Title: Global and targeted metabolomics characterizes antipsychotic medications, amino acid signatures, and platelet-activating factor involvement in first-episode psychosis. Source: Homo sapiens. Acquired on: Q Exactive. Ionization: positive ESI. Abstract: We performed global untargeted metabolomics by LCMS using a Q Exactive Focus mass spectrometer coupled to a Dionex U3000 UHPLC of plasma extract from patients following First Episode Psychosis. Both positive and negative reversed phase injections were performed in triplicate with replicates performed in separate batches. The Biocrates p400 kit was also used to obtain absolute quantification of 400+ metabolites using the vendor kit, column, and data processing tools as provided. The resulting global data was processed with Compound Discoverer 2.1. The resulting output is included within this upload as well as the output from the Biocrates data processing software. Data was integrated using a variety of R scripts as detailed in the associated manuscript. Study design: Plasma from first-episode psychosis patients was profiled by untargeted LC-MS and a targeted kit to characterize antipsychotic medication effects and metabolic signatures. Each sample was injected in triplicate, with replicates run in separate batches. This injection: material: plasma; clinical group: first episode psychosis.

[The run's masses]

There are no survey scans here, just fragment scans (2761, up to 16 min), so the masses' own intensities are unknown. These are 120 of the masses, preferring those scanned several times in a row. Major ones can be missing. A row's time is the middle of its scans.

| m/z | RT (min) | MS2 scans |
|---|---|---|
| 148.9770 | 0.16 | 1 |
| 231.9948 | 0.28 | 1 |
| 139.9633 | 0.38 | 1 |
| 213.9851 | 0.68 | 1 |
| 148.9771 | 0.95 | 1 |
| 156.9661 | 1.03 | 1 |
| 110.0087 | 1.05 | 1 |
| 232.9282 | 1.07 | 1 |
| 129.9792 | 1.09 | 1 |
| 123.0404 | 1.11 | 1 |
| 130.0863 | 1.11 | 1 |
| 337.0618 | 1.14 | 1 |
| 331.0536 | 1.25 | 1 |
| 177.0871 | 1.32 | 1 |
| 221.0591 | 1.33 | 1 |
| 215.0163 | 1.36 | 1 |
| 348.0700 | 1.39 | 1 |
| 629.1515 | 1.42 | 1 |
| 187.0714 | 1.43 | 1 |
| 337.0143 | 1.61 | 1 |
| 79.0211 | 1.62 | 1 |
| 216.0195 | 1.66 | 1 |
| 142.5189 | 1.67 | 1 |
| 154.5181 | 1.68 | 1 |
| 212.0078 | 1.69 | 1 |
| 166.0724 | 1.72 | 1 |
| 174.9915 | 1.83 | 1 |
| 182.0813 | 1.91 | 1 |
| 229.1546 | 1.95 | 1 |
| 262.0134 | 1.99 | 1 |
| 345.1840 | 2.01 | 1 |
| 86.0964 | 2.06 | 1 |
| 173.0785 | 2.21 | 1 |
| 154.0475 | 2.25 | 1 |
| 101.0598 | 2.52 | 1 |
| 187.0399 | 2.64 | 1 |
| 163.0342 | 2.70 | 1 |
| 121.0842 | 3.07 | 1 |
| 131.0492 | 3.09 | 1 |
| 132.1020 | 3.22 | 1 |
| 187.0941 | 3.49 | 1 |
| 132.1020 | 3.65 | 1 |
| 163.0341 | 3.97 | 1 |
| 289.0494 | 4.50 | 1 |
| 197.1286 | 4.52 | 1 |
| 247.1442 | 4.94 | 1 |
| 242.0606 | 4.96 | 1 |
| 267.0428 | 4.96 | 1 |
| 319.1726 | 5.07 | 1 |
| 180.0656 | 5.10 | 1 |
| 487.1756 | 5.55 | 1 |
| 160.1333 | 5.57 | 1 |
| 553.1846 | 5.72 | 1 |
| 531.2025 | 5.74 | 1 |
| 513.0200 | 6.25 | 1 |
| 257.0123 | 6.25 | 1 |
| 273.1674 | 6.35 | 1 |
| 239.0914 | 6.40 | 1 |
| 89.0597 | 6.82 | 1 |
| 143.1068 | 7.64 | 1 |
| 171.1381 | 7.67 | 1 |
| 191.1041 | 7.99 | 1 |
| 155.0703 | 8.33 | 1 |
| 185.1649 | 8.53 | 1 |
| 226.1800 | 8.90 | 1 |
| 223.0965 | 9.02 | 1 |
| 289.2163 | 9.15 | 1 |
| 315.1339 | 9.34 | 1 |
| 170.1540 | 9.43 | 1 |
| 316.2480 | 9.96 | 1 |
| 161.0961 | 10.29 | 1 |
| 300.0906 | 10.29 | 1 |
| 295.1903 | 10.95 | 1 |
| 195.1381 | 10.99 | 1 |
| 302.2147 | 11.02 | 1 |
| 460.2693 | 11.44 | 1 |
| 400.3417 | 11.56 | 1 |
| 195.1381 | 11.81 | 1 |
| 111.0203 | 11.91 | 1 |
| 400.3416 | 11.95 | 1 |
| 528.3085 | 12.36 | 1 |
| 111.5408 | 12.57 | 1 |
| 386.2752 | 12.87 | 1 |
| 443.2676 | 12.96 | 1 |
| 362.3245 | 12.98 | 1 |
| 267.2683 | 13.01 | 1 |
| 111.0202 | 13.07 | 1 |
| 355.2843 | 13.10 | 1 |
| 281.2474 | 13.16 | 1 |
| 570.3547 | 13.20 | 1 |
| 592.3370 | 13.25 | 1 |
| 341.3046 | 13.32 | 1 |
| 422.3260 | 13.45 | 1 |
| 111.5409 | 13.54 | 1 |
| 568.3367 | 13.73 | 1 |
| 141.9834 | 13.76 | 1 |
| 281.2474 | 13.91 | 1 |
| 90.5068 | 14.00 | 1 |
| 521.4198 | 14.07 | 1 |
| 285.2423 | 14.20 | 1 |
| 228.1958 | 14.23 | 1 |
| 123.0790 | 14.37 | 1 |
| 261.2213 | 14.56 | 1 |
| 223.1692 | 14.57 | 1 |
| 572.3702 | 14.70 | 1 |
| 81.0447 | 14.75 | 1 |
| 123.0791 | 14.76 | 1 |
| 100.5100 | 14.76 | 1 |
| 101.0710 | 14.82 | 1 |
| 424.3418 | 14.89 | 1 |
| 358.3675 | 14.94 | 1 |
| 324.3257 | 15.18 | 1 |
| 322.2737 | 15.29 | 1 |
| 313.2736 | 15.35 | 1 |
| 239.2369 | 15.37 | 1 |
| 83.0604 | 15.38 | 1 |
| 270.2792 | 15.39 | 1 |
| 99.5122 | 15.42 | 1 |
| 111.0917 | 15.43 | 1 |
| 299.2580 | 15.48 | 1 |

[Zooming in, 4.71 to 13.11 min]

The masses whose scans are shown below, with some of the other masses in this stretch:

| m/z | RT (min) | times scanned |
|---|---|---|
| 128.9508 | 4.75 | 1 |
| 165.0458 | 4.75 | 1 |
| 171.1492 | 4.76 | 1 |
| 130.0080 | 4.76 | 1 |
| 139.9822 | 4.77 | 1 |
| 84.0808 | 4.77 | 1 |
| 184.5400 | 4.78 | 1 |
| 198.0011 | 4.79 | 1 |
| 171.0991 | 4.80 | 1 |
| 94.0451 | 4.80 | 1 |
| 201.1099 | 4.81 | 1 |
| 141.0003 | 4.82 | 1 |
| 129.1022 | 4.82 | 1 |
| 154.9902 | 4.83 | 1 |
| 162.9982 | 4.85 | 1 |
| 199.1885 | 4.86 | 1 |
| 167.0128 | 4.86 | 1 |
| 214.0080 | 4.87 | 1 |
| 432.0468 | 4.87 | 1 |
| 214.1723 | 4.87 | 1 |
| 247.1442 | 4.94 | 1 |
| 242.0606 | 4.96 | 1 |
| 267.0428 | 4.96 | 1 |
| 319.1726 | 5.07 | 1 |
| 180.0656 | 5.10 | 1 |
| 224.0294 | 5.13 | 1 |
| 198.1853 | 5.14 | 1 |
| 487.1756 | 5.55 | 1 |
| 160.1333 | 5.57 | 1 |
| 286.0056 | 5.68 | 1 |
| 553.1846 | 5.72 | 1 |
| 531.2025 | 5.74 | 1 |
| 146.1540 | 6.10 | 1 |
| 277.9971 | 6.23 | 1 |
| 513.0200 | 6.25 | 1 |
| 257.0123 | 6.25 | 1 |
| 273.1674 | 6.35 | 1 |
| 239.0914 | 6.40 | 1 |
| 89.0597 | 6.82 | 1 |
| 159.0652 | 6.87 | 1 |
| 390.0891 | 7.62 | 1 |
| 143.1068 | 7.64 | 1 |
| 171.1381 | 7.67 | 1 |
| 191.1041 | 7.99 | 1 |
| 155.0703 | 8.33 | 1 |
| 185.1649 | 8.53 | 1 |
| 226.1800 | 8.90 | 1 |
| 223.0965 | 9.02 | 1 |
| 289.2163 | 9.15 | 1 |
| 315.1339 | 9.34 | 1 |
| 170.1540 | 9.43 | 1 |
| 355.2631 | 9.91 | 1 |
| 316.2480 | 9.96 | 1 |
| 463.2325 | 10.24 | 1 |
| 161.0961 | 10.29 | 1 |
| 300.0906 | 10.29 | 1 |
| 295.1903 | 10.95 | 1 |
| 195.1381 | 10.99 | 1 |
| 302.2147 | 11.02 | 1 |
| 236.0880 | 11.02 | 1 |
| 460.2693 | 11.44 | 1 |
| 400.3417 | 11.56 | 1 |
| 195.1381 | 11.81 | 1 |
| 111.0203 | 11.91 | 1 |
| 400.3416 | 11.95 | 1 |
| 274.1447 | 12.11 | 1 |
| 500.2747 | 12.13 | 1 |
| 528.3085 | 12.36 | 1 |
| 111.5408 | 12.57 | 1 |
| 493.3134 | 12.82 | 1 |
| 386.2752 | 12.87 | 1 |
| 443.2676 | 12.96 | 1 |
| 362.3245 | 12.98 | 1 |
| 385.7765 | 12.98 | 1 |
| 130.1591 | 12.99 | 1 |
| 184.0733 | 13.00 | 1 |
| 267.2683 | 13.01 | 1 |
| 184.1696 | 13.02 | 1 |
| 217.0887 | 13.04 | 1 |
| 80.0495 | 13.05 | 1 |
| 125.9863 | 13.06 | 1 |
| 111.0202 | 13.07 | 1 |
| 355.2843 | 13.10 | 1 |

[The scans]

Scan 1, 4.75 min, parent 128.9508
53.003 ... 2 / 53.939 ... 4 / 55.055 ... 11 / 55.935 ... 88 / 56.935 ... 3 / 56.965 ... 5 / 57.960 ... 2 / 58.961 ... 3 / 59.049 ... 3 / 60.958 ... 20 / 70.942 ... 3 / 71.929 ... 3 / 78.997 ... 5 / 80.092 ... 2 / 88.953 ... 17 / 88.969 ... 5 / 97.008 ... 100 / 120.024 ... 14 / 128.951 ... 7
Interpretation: Likely iron adduct ion: FeC2H3NO2+. Estimated probability 0.97.

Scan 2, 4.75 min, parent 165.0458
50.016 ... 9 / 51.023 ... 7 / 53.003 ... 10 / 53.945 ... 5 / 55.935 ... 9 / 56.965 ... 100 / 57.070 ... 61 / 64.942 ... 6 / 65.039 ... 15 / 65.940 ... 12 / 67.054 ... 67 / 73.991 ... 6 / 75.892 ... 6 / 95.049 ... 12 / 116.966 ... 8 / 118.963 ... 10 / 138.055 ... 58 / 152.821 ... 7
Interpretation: Small ions: 65.039 C5H5+, 51.023 C4H3+. No formula scored well. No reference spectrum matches.

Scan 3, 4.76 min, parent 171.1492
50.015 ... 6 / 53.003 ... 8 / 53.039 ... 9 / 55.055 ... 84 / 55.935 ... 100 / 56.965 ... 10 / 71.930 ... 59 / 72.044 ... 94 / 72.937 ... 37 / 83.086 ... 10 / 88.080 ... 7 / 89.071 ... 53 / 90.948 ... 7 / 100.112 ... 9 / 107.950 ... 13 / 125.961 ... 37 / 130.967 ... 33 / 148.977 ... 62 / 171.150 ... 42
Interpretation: Likely formula C9H18N2O ([M+H]+, ion C9H19N2O+). Much of the strong signal is not assigned to this ion.

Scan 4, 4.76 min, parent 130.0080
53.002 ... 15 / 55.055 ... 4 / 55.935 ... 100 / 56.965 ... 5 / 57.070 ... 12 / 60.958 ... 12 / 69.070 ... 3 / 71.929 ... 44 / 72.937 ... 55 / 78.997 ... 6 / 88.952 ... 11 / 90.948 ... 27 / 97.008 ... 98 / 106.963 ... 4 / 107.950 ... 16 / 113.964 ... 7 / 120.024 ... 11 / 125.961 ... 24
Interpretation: Likely inorganic or metal-containing ion. Estimated probability 0.80.

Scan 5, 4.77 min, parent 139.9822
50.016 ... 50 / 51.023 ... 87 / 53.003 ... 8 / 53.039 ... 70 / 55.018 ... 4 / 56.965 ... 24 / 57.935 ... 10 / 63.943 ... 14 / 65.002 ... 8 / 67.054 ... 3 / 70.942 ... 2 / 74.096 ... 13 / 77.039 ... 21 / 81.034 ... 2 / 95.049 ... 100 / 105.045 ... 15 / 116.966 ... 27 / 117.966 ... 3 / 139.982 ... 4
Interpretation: No formula scored well. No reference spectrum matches.

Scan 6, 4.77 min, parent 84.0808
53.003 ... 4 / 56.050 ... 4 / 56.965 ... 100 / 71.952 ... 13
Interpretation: Composition C5H10N+; not identified further. This scan alone may not settle the call. Much of the strong signal is not assigned to this ion.

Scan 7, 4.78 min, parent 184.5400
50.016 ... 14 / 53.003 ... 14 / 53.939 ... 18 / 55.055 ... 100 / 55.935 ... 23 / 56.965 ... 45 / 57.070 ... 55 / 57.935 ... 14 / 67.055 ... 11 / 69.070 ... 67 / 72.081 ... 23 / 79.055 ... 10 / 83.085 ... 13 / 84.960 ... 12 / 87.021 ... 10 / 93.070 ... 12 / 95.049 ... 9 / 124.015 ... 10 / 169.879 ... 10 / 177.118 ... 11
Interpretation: No formula scored well. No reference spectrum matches.

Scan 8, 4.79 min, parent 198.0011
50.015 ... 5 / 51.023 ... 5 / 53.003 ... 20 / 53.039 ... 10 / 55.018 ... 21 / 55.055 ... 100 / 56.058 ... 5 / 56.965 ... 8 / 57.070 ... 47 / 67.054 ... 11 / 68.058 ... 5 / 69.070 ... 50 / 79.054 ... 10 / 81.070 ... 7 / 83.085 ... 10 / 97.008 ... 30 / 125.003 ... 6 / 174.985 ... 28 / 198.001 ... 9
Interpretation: No formula scored well. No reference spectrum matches.

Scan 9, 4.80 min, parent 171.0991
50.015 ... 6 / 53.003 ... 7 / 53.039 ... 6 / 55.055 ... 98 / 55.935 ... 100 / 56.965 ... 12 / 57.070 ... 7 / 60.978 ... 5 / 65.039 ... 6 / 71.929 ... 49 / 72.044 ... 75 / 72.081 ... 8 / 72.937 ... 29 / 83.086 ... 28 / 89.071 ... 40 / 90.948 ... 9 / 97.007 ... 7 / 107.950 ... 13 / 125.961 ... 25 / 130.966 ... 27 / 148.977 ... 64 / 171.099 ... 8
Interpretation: Small ions: 57.070 C4H9+. No formula scored well. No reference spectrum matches.

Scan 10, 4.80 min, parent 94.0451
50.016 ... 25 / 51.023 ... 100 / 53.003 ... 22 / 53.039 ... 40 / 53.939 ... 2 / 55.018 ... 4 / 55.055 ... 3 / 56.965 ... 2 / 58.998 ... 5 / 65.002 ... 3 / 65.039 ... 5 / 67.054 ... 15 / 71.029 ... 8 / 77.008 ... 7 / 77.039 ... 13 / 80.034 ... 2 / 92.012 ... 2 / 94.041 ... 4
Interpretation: No formula scored well. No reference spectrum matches.

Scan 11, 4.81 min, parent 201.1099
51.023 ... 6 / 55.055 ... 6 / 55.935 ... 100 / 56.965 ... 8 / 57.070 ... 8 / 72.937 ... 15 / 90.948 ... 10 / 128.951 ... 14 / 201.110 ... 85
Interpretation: Likely inorganic or metal-containing ion. Estimated probability 0.80.

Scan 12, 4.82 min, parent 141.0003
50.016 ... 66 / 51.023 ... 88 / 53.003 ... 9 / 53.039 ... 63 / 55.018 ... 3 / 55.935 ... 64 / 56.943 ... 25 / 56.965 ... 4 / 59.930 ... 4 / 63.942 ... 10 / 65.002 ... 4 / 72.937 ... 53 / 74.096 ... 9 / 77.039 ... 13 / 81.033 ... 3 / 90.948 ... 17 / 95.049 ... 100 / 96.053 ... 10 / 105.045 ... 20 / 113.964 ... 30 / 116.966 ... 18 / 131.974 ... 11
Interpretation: Composition C6H5O2S+; not identified further. Much of the strong signal is not assigned to this ion.

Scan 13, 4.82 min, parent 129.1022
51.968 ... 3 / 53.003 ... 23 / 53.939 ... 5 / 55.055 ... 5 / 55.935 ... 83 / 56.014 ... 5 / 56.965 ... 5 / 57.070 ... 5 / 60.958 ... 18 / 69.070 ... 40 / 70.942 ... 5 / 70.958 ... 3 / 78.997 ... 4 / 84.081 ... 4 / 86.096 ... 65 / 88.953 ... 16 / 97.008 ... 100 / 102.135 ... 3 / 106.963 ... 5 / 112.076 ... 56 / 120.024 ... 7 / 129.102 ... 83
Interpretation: Likely formula C6H12N2O ([M+H]+, ion C6H13N2O+).

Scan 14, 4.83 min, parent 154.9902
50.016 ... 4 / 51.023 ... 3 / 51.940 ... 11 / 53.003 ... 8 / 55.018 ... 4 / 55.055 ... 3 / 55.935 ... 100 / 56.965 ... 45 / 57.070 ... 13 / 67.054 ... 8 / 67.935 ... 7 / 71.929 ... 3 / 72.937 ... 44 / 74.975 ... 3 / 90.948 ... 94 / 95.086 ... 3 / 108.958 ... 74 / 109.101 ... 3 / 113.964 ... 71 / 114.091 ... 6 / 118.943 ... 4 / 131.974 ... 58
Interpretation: Likely inorganic or metal-containing ion. Estimated probability 0.80.

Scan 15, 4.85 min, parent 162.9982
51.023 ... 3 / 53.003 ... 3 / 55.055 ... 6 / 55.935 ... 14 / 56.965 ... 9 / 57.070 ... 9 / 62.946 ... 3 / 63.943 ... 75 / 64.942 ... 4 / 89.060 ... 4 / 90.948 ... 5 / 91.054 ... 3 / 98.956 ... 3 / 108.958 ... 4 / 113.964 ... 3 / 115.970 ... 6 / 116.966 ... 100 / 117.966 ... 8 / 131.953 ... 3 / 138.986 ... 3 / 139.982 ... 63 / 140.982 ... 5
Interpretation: Likely inorganic or metal-containing ion. Estimated probability 0.80.

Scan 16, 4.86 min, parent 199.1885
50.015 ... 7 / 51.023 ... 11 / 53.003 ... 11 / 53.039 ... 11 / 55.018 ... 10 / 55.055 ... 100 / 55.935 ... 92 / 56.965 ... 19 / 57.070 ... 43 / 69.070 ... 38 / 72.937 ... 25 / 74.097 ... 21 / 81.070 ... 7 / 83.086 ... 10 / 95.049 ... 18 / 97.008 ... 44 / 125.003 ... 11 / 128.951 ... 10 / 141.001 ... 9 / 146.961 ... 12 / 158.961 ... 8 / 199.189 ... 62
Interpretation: Small ions: 74.097 C4H12N+. No formula scored well. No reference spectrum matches.

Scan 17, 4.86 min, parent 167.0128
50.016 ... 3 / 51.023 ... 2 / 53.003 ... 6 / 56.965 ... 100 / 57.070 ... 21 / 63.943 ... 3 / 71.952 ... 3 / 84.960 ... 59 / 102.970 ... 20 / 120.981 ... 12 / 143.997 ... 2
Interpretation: Likely inorganic or metal-containing ion. Estimated probability 0.80.

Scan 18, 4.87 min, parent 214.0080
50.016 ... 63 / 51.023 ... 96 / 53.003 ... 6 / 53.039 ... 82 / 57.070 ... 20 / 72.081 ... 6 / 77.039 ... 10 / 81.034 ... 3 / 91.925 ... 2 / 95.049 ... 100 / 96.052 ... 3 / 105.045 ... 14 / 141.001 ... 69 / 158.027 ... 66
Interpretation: Ranked ion formulas (unconfirmed): C9H9ClNOS+ 0.36; C8H9NO2PS+ 0.11. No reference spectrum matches.

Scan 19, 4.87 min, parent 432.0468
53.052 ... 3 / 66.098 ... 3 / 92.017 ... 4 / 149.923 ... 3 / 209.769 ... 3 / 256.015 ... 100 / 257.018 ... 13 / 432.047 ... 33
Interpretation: Tentative composition C15H16Cl2N5O6+. Estimated probability 0.50.
Peaks: 432.047 = precursor | 256.015 = C9H8Cl2N5+ (C6H8O6 lost)

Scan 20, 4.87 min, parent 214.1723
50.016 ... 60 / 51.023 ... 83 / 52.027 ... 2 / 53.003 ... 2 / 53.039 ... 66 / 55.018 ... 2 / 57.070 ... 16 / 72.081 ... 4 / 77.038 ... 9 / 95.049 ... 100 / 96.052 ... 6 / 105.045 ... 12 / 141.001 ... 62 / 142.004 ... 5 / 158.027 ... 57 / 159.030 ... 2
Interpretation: No formula scored well. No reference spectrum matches.

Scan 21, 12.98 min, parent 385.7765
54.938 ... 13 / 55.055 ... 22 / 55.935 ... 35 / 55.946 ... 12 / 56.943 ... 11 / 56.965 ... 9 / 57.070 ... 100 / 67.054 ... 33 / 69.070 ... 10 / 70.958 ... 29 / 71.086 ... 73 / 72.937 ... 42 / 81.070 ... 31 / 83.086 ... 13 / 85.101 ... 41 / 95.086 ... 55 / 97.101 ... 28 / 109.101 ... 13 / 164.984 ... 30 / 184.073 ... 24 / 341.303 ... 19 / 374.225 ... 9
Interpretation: Small ions: 109.101 C8H13+, 97.101 C7H13+, 95.086 C7H11+, 85.101 C6H13+, 83.086 C6H11+, 81.070 C6H9+, 71.086 C5H11+, 69.070 C5H9+, 67.054 C5H7+, 57.070 C4H9+, 55.055 C4H7+. No formula scored well. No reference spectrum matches.

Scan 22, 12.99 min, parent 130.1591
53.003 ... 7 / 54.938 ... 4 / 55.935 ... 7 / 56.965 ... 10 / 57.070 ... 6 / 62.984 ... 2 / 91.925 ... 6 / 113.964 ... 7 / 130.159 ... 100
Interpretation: Tentative composition C8H20N+.

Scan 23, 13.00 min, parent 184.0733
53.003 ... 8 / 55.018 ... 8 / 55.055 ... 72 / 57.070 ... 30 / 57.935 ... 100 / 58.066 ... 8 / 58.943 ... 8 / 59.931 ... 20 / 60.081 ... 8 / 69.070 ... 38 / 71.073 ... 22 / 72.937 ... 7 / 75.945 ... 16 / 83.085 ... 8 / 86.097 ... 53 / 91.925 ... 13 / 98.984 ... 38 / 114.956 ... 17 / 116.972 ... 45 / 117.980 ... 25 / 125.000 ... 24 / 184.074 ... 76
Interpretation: Composition C5H15NO4P+; not identified further. This scan alone may not settle the call. Estimated probability 0.96.
Peaks: 184.074 = precursor | 125.000 = C2H6O4P+ (C3H9N lost) | 98.984 = H4O4P+ (C5H11N lost) | 86.097 = C5H12N+ (H3PO4 lost) | 69.070 = C5H9+ | 60.081 = C3H10N+ (C2H5O4P lost) | 58.066 = C3H8N+ (C2H7O4P lost) | 57.070 = C4H9+ (CH6NO4P lost) | 55.055 = C4H7+ | 55.018 = C3H3O+ | 53.003 = C3HO+
Structure candidates, most likely first: 9% Phosphocholine, C[N+](C)(C)CCOP(=O)([O-])O as [M]+ | 4% trimethyl(1-phosphonooxyethyl)azanium, CC(OP(=O)(O)O)[N+](C)(C)C as [M]+ | 87% something else

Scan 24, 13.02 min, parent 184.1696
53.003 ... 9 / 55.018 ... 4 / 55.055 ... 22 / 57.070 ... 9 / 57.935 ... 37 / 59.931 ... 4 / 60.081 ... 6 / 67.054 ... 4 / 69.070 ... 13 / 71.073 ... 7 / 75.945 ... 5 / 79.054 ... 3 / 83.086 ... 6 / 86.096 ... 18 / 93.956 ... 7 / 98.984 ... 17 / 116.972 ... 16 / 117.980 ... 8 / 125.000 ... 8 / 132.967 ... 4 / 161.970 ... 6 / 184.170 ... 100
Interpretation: Tentative composition C11H22NO+.

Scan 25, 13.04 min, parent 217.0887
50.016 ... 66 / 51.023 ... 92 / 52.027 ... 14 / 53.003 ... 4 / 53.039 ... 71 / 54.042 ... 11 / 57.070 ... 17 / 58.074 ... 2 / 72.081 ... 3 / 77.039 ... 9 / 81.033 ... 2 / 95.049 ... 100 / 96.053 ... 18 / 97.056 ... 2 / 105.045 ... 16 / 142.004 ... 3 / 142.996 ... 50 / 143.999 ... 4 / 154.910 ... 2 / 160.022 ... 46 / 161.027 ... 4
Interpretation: Small ions: 95.049 C6H7O+, 57.070 C4H9+, 53.039 C4H5+, 51.023 C4H3+. Ranked ion formulas (unconfirmed): C10H17O3S+ 0.14. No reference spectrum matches.

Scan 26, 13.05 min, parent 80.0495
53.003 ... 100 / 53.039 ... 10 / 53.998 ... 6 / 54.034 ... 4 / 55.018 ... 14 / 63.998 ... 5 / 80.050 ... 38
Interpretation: Tentative composition C5H6N+. The call may need more than this one scan. Much of the strong signal is not assigned to this ion.

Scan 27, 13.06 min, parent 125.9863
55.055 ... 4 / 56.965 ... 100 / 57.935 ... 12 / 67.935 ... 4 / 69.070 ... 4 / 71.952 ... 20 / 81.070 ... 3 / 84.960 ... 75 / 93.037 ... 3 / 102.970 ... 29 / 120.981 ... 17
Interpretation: Likely inorganic or metal-containing ion. Estimated probability 0.80.

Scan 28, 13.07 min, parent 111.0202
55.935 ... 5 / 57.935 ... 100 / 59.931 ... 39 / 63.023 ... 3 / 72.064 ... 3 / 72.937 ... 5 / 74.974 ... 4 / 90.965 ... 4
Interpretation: Likely inorganic or metal-containing ion. Estimated probability 0.80.

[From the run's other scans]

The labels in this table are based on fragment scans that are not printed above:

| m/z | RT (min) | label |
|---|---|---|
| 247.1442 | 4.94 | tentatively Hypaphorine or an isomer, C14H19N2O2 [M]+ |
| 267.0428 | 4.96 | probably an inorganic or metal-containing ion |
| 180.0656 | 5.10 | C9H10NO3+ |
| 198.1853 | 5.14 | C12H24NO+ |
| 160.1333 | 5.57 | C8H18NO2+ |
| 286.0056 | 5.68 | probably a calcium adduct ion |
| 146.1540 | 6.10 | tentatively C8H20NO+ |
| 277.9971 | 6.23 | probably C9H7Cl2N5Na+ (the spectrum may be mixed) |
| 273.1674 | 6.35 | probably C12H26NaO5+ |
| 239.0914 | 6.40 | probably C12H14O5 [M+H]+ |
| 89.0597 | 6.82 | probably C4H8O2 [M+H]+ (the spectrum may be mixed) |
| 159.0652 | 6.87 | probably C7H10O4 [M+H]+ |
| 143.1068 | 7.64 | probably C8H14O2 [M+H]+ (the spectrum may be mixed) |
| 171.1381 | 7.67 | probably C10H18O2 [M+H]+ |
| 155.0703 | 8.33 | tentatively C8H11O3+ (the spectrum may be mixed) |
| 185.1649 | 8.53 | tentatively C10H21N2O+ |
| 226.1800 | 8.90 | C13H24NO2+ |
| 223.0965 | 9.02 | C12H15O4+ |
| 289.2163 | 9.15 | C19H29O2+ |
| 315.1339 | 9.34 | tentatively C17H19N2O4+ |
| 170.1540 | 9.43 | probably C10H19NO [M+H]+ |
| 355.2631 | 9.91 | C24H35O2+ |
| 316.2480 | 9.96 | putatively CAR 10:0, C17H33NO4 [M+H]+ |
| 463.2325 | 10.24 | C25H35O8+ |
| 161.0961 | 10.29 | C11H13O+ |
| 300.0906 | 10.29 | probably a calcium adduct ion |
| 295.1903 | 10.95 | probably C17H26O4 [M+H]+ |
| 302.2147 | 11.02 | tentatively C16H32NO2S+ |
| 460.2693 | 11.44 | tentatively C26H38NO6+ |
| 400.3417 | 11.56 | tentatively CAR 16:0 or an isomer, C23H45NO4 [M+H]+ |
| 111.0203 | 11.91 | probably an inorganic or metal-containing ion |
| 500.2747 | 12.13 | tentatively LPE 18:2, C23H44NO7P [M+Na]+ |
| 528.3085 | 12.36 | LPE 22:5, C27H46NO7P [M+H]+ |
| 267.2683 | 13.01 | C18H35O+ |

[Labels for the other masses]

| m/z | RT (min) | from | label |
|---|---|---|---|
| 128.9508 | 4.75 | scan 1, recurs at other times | probably an iron adduct ion (perhaps background, or a peak's tail) |
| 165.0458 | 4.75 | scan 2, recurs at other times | unknown (perhaps background, or a peak's tail) |
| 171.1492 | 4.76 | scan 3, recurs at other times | probably C9H18N2O [M+H]+ (the spectrum may be mixed) (perhaps background, or a peak's tail) |
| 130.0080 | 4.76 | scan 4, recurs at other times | probably an inorganic or metal-containing ion (perhaps background, or a peak's tail) |
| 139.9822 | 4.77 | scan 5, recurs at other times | unknown (perhaps background, or a peak's tail) |
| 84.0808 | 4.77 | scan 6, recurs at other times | probably C5H10N+ (the spectrum may be mixed) (perhaps background, or a peak's tail) |
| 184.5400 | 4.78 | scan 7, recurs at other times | unknown (perhaps background, or a peak's tail) |
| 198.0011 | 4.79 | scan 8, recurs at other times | unknown (perhaps background, or a peak's tail) |
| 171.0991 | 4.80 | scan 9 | unknown |
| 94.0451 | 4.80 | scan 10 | unknown |
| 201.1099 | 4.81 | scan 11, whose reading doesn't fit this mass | unknown |
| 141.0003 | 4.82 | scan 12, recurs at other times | probably C6H5O2S+ (the spectrum may be mixed) (perhaps background, or a peak's tail) |
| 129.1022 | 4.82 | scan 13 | probably C6H12N2O [M+H]+ |
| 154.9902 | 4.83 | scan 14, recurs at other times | probably an inorganic or metal-containing ion (perhaps background, or a peak's tail) |
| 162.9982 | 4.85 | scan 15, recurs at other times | probably an inorganic or metal-containing ion (perhaps background, or a peak's tail) |
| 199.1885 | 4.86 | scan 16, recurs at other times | unknown (perhaps background, or a peak's tail) |
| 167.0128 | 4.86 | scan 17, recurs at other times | probably an inorganic or metal-containing ion (perhaps background, or a peak's tail) |
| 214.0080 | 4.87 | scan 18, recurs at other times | unknown (perhaps background, or a peak's tail) |
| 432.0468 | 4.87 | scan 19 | tentatively C15H16Cl2N5O6+ |
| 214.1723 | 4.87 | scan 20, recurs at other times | unknown (perhaps background, or a peak's tail) |
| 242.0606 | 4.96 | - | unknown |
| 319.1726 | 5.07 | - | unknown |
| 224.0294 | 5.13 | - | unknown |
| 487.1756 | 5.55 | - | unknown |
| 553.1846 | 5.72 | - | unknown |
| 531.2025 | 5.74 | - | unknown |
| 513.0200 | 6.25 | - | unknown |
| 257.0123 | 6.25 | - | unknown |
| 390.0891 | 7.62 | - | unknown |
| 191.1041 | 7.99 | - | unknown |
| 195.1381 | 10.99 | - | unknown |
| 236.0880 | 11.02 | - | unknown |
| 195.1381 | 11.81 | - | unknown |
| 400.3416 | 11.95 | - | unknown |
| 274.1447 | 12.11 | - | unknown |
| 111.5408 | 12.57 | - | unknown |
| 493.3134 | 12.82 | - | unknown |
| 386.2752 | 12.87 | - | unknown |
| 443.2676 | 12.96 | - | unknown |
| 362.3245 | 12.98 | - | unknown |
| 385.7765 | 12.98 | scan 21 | unknown |
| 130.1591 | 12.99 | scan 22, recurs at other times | tentatively C8H20N+ (perhaps background, or a peak's tail) |
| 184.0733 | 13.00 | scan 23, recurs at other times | probably C5H15NO4P+ (perhaps background, or a peak's tail) |
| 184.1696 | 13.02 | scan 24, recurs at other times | tentatively C11H22NO+ (perhaps background, or a peak's tail) |
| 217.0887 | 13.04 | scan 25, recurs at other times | unknown (perhaps background, or a peak's tail) |
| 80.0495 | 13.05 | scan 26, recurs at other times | tentatively C5H6N+ (the spectrum may be mixed) (perhaps background, or a peak's tail) |
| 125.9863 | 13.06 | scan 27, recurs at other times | probably an inorganic or metal-containing ion (perhaps background, or a peak's tail) |
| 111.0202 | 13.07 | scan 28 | probably an inorganic or metal-containing ion |
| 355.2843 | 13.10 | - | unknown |